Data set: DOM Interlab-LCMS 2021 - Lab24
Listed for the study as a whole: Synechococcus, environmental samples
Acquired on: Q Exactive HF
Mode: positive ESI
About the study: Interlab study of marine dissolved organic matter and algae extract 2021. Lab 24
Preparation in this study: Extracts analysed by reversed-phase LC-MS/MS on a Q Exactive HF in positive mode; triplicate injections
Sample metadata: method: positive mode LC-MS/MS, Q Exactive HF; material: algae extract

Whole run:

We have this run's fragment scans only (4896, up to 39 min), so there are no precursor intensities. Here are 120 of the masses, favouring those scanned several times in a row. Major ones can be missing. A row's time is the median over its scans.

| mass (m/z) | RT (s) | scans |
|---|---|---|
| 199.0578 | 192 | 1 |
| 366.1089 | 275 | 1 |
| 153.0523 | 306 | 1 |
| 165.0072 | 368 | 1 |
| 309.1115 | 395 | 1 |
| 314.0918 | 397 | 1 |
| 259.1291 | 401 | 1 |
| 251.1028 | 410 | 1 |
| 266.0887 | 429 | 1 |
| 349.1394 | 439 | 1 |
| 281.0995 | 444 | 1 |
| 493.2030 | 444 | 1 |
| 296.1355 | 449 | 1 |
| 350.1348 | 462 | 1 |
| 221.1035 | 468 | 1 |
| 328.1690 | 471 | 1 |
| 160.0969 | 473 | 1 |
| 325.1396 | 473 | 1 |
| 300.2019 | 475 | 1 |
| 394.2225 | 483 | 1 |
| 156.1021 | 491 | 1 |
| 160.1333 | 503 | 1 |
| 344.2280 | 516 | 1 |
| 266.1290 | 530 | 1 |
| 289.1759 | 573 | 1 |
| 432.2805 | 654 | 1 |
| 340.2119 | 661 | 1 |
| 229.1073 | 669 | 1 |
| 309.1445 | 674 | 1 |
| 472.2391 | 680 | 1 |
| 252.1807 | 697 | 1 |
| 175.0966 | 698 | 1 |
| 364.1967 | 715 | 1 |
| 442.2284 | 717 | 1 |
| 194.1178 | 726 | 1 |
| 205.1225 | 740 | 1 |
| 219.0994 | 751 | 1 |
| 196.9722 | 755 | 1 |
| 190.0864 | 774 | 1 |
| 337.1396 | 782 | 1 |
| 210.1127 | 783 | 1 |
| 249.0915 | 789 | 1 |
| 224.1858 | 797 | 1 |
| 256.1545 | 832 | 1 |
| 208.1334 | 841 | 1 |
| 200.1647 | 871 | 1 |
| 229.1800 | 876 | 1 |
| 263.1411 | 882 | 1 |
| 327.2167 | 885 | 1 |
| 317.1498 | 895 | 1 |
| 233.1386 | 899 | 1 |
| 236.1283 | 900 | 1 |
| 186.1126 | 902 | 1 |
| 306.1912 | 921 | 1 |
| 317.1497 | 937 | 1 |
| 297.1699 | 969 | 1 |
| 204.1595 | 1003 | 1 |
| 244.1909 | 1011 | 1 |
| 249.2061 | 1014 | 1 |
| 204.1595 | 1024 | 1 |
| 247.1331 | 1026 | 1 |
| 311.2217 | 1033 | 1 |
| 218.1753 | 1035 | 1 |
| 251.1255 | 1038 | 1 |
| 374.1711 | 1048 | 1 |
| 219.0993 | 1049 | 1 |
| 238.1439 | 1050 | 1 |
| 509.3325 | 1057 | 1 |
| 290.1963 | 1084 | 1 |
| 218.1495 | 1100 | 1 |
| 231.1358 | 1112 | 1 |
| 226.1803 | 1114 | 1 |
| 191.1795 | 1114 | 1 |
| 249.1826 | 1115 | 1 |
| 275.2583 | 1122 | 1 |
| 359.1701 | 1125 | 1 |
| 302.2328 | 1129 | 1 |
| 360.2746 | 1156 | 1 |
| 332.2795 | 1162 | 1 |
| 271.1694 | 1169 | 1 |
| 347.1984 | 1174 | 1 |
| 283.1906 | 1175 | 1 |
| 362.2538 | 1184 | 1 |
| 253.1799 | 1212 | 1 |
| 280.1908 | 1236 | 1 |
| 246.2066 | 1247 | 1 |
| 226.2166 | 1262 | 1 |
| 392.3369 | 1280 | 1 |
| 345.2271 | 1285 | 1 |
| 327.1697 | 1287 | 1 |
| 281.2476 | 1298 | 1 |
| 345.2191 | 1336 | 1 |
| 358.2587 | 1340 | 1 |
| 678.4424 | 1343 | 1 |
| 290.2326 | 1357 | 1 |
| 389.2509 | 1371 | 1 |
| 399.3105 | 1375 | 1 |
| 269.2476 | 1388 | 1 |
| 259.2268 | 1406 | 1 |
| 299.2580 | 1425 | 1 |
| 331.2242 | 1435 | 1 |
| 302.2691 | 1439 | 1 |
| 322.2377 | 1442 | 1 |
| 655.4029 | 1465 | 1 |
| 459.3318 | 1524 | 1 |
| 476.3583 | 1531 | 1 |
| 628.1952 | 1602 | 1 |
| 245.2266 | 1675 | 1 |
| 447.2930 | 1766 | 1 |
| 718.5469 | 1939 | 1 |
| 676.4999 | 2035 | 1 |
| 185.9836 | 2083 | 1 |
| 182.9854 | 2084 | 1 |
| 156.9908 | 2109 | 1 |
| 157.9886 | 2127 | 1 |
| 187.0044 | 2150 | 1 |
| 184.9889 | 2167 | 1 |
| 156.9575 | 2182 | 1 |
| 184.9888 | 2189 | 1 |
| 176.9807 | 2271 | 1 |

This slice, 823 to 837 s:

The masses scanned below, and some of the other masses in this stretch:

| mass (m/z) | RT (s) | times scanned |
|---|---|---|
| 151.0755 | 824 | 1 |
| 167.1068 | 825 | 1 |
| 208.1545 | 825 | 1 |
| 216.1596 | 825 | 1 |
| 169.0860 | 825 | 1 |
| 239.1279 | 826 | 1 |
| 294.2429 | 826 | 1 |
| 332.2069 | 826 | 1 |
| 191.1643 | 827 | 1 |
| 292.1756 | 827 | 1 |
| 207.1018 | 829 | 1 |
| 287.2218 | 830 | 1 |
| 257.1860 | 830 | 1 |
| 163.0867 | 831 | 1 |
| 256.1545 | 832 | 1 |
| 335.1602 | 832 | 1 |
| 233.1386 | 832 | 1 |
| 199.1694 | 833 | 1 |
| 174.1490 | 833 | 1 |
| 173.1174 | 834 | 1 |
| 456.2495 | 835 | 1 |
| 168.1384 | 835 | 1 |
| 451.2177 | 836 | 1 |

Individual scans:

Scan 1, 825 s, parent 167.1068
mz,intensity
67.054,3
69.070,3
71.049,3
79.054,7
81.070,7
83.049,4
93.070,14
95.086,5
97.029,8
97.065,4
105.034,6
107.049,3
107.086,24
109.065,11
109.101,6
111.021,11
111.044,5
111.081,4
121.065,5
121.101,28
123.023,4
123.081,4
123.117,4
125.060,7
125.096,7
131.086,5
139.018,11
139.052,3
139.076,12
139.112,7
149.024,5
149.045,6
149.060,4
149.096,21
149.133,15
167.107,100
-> Ion C10H15O2+, likely [M+H]+ of C10H14O2; structure open. (p = 0.75).
Assigned peaks: 67.054 C5H7+; 69.070 C5H9+ (loss of C5H6O2); 71.049 C4H7O+ (loss of C6H8O); 79.054 C6H7+ (loss of C4H8O2); 81.070 C6H9+ (loss of C4H6O2); 83.049 C5H7O+ (loss of C5H8O); 93.070 C7H9+ (loss of C3H6O2); 95.086 C7H11+ (loss of C3H4O2); 97.029 C5H5O2+ (loss of C5H10); 97.065 C6H9O+ (loss of C4H6O); 105.034 C7H5O+; 107.049 C7H7O+ (loss of C3H8O); 107.086 C8H11+ (loss of C2H4O2); 109.065 C7H9O+ (loss of C3H6O); 109.101 C8H13+ (loss of C2H2O2); 111.044 C6H7O2+ (loss of C4H8); 111.081 C7H11O+ (loss of C3H4O); 121.065 C8H9O+ (loss of C2H6O); 123.081 C8H11O+ (loss of C2H4O); 123.117 C9H15+ (loss of CO2); 125.060 C7H9O2+ (loss of C3H6); 125.096 C8H13O+ (loss of C2H2O); 131.086 C10H11+ (loss of 2 H2O); 139.076 C8H11O2+ (loss of C2H4); 139.112 C9H15O+ (loss of CO); 149.096 C10H13O+ (loss of H2O); 167.107 C10H15O2+ (precursor)

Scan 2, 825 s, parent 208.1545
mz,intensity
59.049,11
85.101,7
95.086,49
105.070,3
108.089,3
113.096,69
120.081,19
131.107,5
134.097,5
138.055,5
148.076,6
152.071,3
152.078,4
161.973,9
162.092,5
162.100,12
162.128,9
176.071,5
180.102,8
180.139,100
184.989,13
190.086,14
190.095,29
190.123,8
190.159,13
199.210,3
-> Ion formula C9H22NO4+; adduct and structure open.

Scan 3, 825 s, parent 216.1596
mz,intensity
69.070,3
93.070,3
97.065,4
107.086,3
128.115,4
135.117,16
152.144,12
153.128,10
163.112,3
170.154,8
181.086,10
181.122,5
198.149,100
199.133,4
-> Ion C11H22NO3+, likely [M+H]+ of C11H21NO3; structure open. (p = 0.97).
Assigned peaks: 135.117 C10H15+; 152.144 C10H18N+ (loss of CH2O2 + H2O); 153.128 C10H17O+ (loss of CH5NO2); 170.154 C10H20NO+ (loss of CH2O2); 181.122 C11H17O2+ (loss of H2O + NH3); 198.149 C11H20NO2+ (loss of H2O)
Structure candidates for C11H21NO3 [M+H]+, most likely first: 11-amino-11-oxoundecanoic acid, NC(=O)CCCCCCCCCC(=O)O (in silico) (0.19); 11-amino-2-oxoundecanoic acid, NCCCCCCCCCC(=O)C(=O)O (0.03); other (0.78)

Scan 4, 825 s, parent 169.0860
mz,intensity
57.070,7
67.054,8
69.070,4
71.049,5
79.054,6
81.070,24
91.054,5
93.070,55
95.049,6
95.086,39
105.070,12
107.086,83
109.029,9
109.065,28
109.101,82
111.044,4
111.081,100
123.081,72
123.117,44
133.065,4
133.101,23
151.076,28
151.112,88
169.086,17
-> Ion C9H13O3+, likely [M+H]+ of C9H12O3; structure open. (p = 0.85).
Assigned peaks: 57.070 C4H9+; 67.054 C5H7+; 69.070 C5H9+; 71.049 C4H7O+ (loss of C5H6O2); 79.054 C6H7+ (loss of C3H6O3); 81.070 C6H9+ (loss of C3H4O3); 91.054 C7H7+ (loss of C2H6O3); 93.070 C7H9+ (loss of C2H4O3); 95.049 C6H7O+ (loss of C3H6O2); 95.086 C7H11+ (loss of C2H2O3); 105.070 C8H9+ (loss of CH2O2 + H2O); 107.086 C8H11+ (loss of CH2O3); 109.029 C6H5O2+ (loss of C3H8O); 109.065 C7H9O+ (loss of C2H4O2); 111.081 C7H11O+ (loss of C2H2O2); 123.081 C8H11O+ (loss of CH2O2); 133.065 C9H9O+ (loss of 2 H2O); 151.076 C9H11O2+ (loss of H2O); 169.086 C9H13O3+ (precursor)

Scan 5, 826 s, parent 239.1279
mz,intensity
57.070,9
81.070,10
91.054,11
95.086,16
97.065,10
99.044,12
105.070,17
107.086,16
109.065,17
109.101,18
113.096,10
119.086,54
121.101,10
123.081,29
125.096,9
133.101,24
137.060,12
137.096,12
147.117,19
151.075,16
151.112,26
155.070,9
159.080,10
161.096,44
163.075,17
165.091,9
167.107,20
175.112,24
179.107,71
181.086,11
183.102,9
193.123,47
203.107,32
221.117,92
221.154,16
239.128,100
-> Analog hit: Methyl jasmonate | CCC=CCC1C(=O)CCC1CC(=O)OC | [M+H]+ | delta +13.9793 | +O -H2. 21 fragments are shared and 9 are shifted. Formula C13H18O4, [M+H]+. The scaffold is a hypothesis.
Assigned peaks: 57.070 C4H9+; 81.070 C6H9+; 91.054 C7H7+; 95.086 C7H11+; 97.065 C6H9O+; 99.044 C5H7O2+; 105.070 C8H9+; 107.086 C8H11+; 109.065 C7H9O+; 109.101 C8H13+; 119.086 C9H11+; 123.081 C8H11O+; 133.101 C10H13+; 137.060 C8H9O2+; 137.096 C9H13O+; 147.117 C11H15+ (loss of C2H4O4); 151.075 C9H11O2+ (loss of C4H8O2); 151.112 C10H15O+ (loss of C3H4O3); 161.096 C11H13O+ (loss of C2H6O3); 163.075 C10H11O2+ (loss of C3H8O2); 165.091 C10H13O2+ (loss of C3H6O2); 175.112 C12H15O+ (loss of CH2O2 + H2O); 179.107 C11H15O2+ (loss of C2H4O2); 193.123 C12H17O2+ (loss of CH2O2); 203.107 C13H15O2+ (loss of 2 H2O); 221.117 C13H17O3+ (loss of H2O); 239.128 C13H19O4+ (precursor)

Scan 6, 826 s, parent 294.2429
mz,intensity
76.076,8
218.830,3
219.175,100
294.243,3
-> Formula candidates: C18H32NO2+, score 0.68. Assuming C18H32NO2+: peaks explained: 219.175 C15H23O+, 76.076 C3H10NO+.

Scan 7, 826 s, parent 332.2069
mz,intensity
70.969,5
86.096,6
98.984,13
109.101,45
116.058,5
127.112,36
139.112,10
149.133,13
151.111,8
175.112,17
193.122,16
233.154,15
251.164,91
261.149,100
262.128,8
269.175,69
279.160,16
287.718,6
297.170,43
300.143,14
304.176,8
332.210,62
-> Ion C16H30NO6+, likely [M+NH4]+ of C16H26O6; structure open. (p = 0.94).
Assigned peaks: 109.101 C8H13+; 127.112 C8H15O+; 139.112 C9H15O+; 149.133 C11H17+; 151.111 C10H15O+; 175.112 C12H15O+; 233.154 C15H21O2+; 251.164 C15H23O3+; 261.149 C16H21O3+; 262.128 C11H20NO6+ (loss of C5H10); 269.175 C15H25O4+ (loss of CH5NO2); 279.160 C16H23O4+ (loss of 2 H2O + NH3); 297.170 C16H25O5+ (loss of H2O + NH3); 304.176 C14H26NO6+ (loss of C2H4); 332.210 C16H30NO6+ (precursor)

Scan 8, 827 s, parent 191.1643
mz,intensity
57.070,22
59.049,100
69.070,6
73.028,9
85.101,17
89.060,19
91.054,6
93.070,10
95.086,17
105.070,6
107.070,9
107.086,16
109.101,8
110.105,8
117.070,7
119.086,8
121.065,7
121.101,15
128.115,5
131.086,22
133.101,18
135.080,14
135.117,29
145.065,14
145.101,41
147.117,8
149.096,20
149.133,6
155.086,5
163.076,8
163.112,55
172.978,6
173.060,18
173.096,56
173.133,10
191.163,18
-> Ion C10H23O3+, likely [M+H]+ of C10H22O3; structure open.

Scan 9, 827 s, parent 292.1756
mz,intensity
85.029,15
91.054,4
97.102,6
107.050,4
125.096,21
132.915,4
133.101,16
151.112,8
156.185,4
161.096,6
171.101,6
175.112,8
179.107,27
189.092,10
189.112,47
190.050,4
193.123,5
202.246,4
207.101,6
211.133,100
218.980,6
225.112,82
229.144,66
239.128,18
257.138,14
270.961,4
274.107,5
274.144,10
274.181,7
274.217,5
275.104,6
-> Ion C13H26NO6+, likely [M+NH4]+ of C13H22O6; structure open. (p = 0.99).
Assigned peaks: 85.029 C4H5O2+; 91.054 C7H7+; 97.102 C7H13+; 107.050 C7H7O+; 125.096 C8H13O+; 133.101 C10H13+; 151.112 C10H15O+; 161.096 C11H13O+; 171.101 C9H15O3+; 175.112 C12H15O+; 179.107 C11H15O2+; 189.092 C12H13O2+; 189.112 C9H17O4+; 193.123 C12H17O2+; 207.101 C12H15O3+; 211.133 C12H19O3+; 225.112 C12H17O4+; 229.144 C12H21O4+ (loss of CH5NO2); 239.128 C13H19O4+ (loss of 2 H2O + NH3); 257.138 C13H21O5+ (loss of H2O + NH3)

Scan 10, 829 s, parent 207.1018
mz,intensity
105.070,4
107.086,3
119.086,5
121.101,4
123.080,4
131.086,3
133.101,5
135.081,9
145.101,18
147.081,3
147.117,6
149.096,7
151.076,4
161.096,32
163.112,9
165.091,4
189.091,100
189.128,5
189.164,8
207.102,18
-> Ion C12H15O3+, likely [M+H]+ of C12H14O3; structure open. (p = 0.80).
Assigned peaks: 105.070 C8H9+; 119.086 C9H11+ (loss of C3H4O3); 133.101 C10H13+ (loss of C2H2O3); 135.081 C9H11O+ (loss of C3H4O2); 145.101 C11H13+ (loss of CH2O3); 149.096 C10H13O+ (loss of C2H2O2); 151.076 C9H11O2+ (loss of C3H4O); 161.096 C11H13O+ (loss of CH2O2); 163.112 C11H15O+ (loss of CO2); 165.091 C10H13O2+ (loss of C2H2O); 189.091 C12H13O2+ (loss of H2O); 207.102 C12H15O3+ (precursor)

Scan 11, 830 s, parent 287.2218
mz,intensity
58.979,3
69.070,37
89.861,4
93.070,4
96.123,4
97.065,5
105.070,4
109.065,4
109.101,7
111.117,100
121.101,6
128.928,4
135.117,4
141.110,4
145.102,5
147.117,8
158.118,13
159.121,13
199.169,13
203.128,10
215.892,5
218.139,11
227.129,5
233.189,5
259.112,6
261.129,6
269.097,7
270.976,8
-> Ion C16H31O4+, likely [M+H]+ of C16H30O4; structure open. (p = 0.99).
Assigned peaks: 69.070 C5H9+; 93.070 C7H9+; 97.065 C6H9O+; 109.101 C8H13+; 111.117 C8H15+; 135.117 C10H15+; 145.102 C11H13+; 147.117 C11H15+; 199.169 C12H23O2+ (loss of C4H8O2); 203.128 C10H19O4+ (loss of C6H12); 233.189 C16H25O+ (loss of 3 H2O)
Structure candidates for C16H30O4 [M+H]+, most likely first: 2,2,4-Trimethyl-1,3-pentadienol diisobutyrate, CC(C)C(=O)OCC(C)(C)C(OC(=O)C(C)C)C(C)C (0.49); other (0.51)

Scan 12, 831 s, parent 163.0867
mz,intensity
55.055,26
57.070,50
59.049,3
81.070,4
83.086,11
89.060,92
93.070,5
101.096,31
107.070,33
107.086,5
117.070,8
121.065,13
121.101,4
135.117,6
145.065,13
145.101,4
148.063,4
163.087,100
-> Best ion formula, uncertain: C9H11N2O+.

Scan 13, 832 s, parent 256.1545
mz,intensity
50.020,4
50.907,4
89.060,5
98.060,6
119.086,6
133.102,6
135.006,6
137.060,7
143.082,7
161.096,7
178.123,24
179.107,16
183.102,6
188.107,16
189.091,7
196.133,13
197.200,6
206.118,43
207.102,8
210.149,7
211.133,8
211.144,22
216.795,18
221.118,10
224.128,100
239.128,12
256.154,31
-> Ion formula C13H22NO4+; adduct and structure open. (p = 0.99).
Assigned peaks: 89.060 C4H9O2+; 98.060 C5H8NO+; 119.086 C9H11+; 133.102 C10H13+; 137.060 C8H9O2+; 161.096 C11H13O+; 178.123 C11H16NO+ (loss of C2H6O3); 179.107 C11H15O2+ (loss of C2H7NO2); 183.102 C10H15O3+ (loss of C3H7NO); 188.107 C12H14NO+; 189.091 C12H13O2+; 196.133 C11H18NO2+ (loss of C2H4O2); 206.118 C12H16NO2+; 207.102 C12H15O3+; 210.149 C12H20NO2+ (loss of CH2O2); 211.133 C12H19O3+ (loss of CH3NO); 221.118 C13H17O3+ (loss of H2O + NH3); 224.128 C12H18NO3+ (loss of CH4O); 239.128 C13H19O4+ (loss of NH3); 256.154 C13H22NO4+ (precursor)

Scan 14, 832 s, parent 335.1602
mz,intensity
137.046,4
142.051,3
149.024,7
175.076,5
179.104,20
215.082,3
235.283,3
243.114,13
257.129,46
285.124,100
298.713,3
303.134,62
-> Best ion formula, uncertain: C17H23N2O5+. (p = 0.61).
Assigned peaks: 149.024 C8H5O3+; 175.076 C11H11O2+; 243.114 C14H15N2O2+ (loss of C3H8O3); 257.129 C15H17N2O2+ (loss of C2H6O3); 285.124 C16H17N2O3+; 303.134 C16H19N2O4+ (loss of CH4O)

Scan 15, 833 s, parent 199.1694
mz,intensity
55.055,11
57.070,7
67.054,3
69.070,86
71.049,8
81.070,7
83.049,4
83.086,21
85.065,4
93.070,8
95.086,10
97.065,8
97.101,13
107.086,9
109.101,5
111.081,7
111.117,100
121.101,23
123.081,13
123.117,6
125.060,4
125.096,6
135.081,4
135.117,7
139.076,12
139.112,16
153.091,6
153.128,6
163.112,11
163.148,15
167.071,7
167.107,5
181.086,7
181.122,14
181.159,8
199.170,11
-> Ion C12H23O2+, likely [M+H]+ of C12H22O2; structure open. (p = 0.85).
Assigned peaks: 55.055 C4H7+; 57.070 C4H9+; 69.070 C5H9+; 71.049 C4H7O+; 81.070 C6H9+; 83.086 C6H11+; 93.070 C7H9+; 95.086 C7H11+; 97.065 C6H9O+; 97.101 C7H13+; 107.086 C8H11+; 109.101 C8H13+ (loss of C4H10O2); 111.081 C7H11O+ (loss of C5H12O); 111.117 C8H15+ (loss of C4H8O2); 123.117 C9H15+ (loss of C3H8O2); 125.096 C8H13O+ (loss of C4H10O); 135.117 C10H15+; 139.112 C9H15O+ (loss of C3H8O); 153.128 C10H17O+ (loss of C2H6O); 163.148 C12H19+ (loss of 2 H2O); 181.159 C12H21O+ (loss of H2O); 199.170 C12H23O2+ (precursor)
Structure candidates for C12H22O2 [M+H]+, most likely first: 5-Dodecanolide, CCCCCCCC1CCCC(=O)O1 (0.16); [(E)-6-methylhept-4-enyl] 2-methylpropanoate, CC(C)C=CCCCOC(=O)C(C)C (0.03); CCCCC=CCCOC(=O)C(C)C (in silico) (0.03); other (0.78)

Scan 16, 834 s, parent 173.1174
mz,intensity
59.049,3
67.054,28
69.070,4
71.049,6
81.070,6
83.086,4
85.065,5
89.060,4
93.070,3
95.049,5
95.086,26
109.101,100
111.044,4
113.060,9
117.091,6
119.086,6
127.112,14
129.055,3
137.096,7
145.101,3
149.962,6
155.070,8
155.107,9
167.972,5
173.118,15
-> Level 3: related to FA 9:2, with +H2O (+18.0106 Da). 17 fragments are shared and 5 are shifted. That gives C9H17O3+. Likely change: water added: a hydrated form, or a less dehydrated ion of the same compound. The scaffold is a hypothesis.
Assigned peaks: 59.049 C3H7O+; 67.054 C5H7+; 69.070 C5H9+; 71.049 C4H7O+; 81.070 C6H9+ (loss of C3H8O3); 83.086 C6H11+ (loss of C3H6O3); 85.065 C5H9O+ (loss of C4H8O2); 89.060 C4H9O2+ (loss of C5H8O); 93.070 C7H9+; 95.049 C6H7O+; 95.086 C7H11+ (loss of C2H6O3); 109.101 C8H13+ (loss of CH2O2 + H2O); 113.060 C6H9O2+ (loss of C3H8O); 117.091 C6H13O2+ (loss of C3H4O); 119.086 C9H11+ (loss of 3 H2O); 127.112 C8H15O+ (loss of CH2O2); 137.096 C9H13O+ (loss of 2 H2O); 155.107 C9H15O2+ (loss of H2O); 173.118 C9H17O3+ (precursor)

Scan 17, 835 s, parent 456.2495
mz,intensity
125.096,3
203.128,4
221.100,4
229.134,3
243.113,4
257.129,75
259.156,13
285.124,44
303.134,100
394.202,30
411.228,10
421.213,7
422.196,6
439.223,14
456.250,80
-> Ion formula C25H34N3O5+; adduct and structure open. (p = 0.99).
Assigned peaks: 243.113 C14H15N2O2+; 257.129 C15H17N2O2+; 285.124 C16H17N2O3+; 303.134 C16H19N2O4+; 394.202 C24H28NO4+ (loss of CH6N2O); 411.228 C24H31N2O4+ (loss of CH3NO); 421.213 C25H29N2O4+ (loss of H2O + NH3); 439.223 C25H31N2O5+ (loss of NH3); 456.250 C25H34N3O5+ (precursor)

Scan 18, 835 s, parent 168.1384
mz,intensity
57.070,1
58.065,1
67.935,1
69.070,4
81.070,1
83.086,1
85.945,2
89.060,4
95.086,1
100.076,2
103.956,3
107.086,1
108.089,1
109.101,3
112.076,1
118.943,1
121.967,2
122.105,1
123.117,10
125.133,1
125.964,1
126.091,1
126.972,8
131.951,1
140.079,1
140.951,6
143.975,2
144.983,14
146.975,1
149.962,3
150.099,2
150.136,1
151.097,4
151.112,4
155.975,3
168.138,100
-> Ion formula C10H18NO+; adduct and structure open.

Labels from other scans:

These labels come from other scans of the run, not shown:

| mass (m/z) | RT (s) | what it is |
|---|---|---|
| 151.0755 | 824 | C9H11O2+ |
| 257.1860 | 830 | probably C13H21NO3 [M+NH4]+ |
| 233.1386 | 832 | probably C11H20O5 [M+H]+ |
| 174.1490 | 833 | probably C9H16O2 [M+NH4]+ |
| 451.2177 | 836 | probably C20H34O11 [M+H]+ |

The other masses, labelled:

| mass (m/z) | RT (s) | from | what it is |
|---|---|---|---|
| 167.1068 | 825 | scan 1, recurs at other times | probably C10H14O2 [M+H]+ (perhaps background, or a peak's tail) |
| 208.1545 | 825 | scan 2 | probably C9H22NO4+ |
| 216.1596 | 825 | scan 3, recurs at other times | probably C11H21NO3 [M+H]+ (perhaps background, or a peak's tail) |
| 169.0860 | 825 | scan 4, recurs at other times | probably C9H12O3 [M+H]+ (perhaps background, or a peak's tail) |
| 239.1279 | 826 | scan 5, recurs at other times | probably C13H18O4 [M+H]+ (perhaps background, or a peak's tail) |
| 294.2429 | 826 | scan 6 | unknown |
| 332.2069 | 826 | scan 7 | probably C16H26O6 [M+NH4]+ |
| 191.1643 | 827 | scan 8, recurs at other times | probably C10H22O3 [M+H]+ (perhaps background, or a peak's tail) |
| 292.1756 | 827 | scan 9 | probably C13H22O6 [M+NH4]+ |
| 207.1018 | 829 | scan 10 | probably C12H14O3 [M+H]+ |
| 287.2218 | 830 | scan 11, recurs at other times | probably C16H30O4 [M+H]+ (perhaps background, or a peak's tail) |
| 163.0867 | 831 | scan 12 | tentatively C9H11N2O+ |
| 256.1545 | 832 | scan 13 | C13H22NO4+ |
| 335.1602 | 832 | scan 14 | tentatively C17H23N2O5+ |
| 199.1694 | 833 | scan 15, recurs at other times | probably C12H22O2 [M+H]+ (perhaps background, or a peak's tail) |
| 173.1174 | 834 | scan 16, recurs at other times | C9H17O3+ (perhaps background, or a peak's tail) |
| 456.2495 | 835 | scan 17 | C25H34N3O5+ |
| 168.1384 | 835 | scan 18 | probably C10H18NO+ |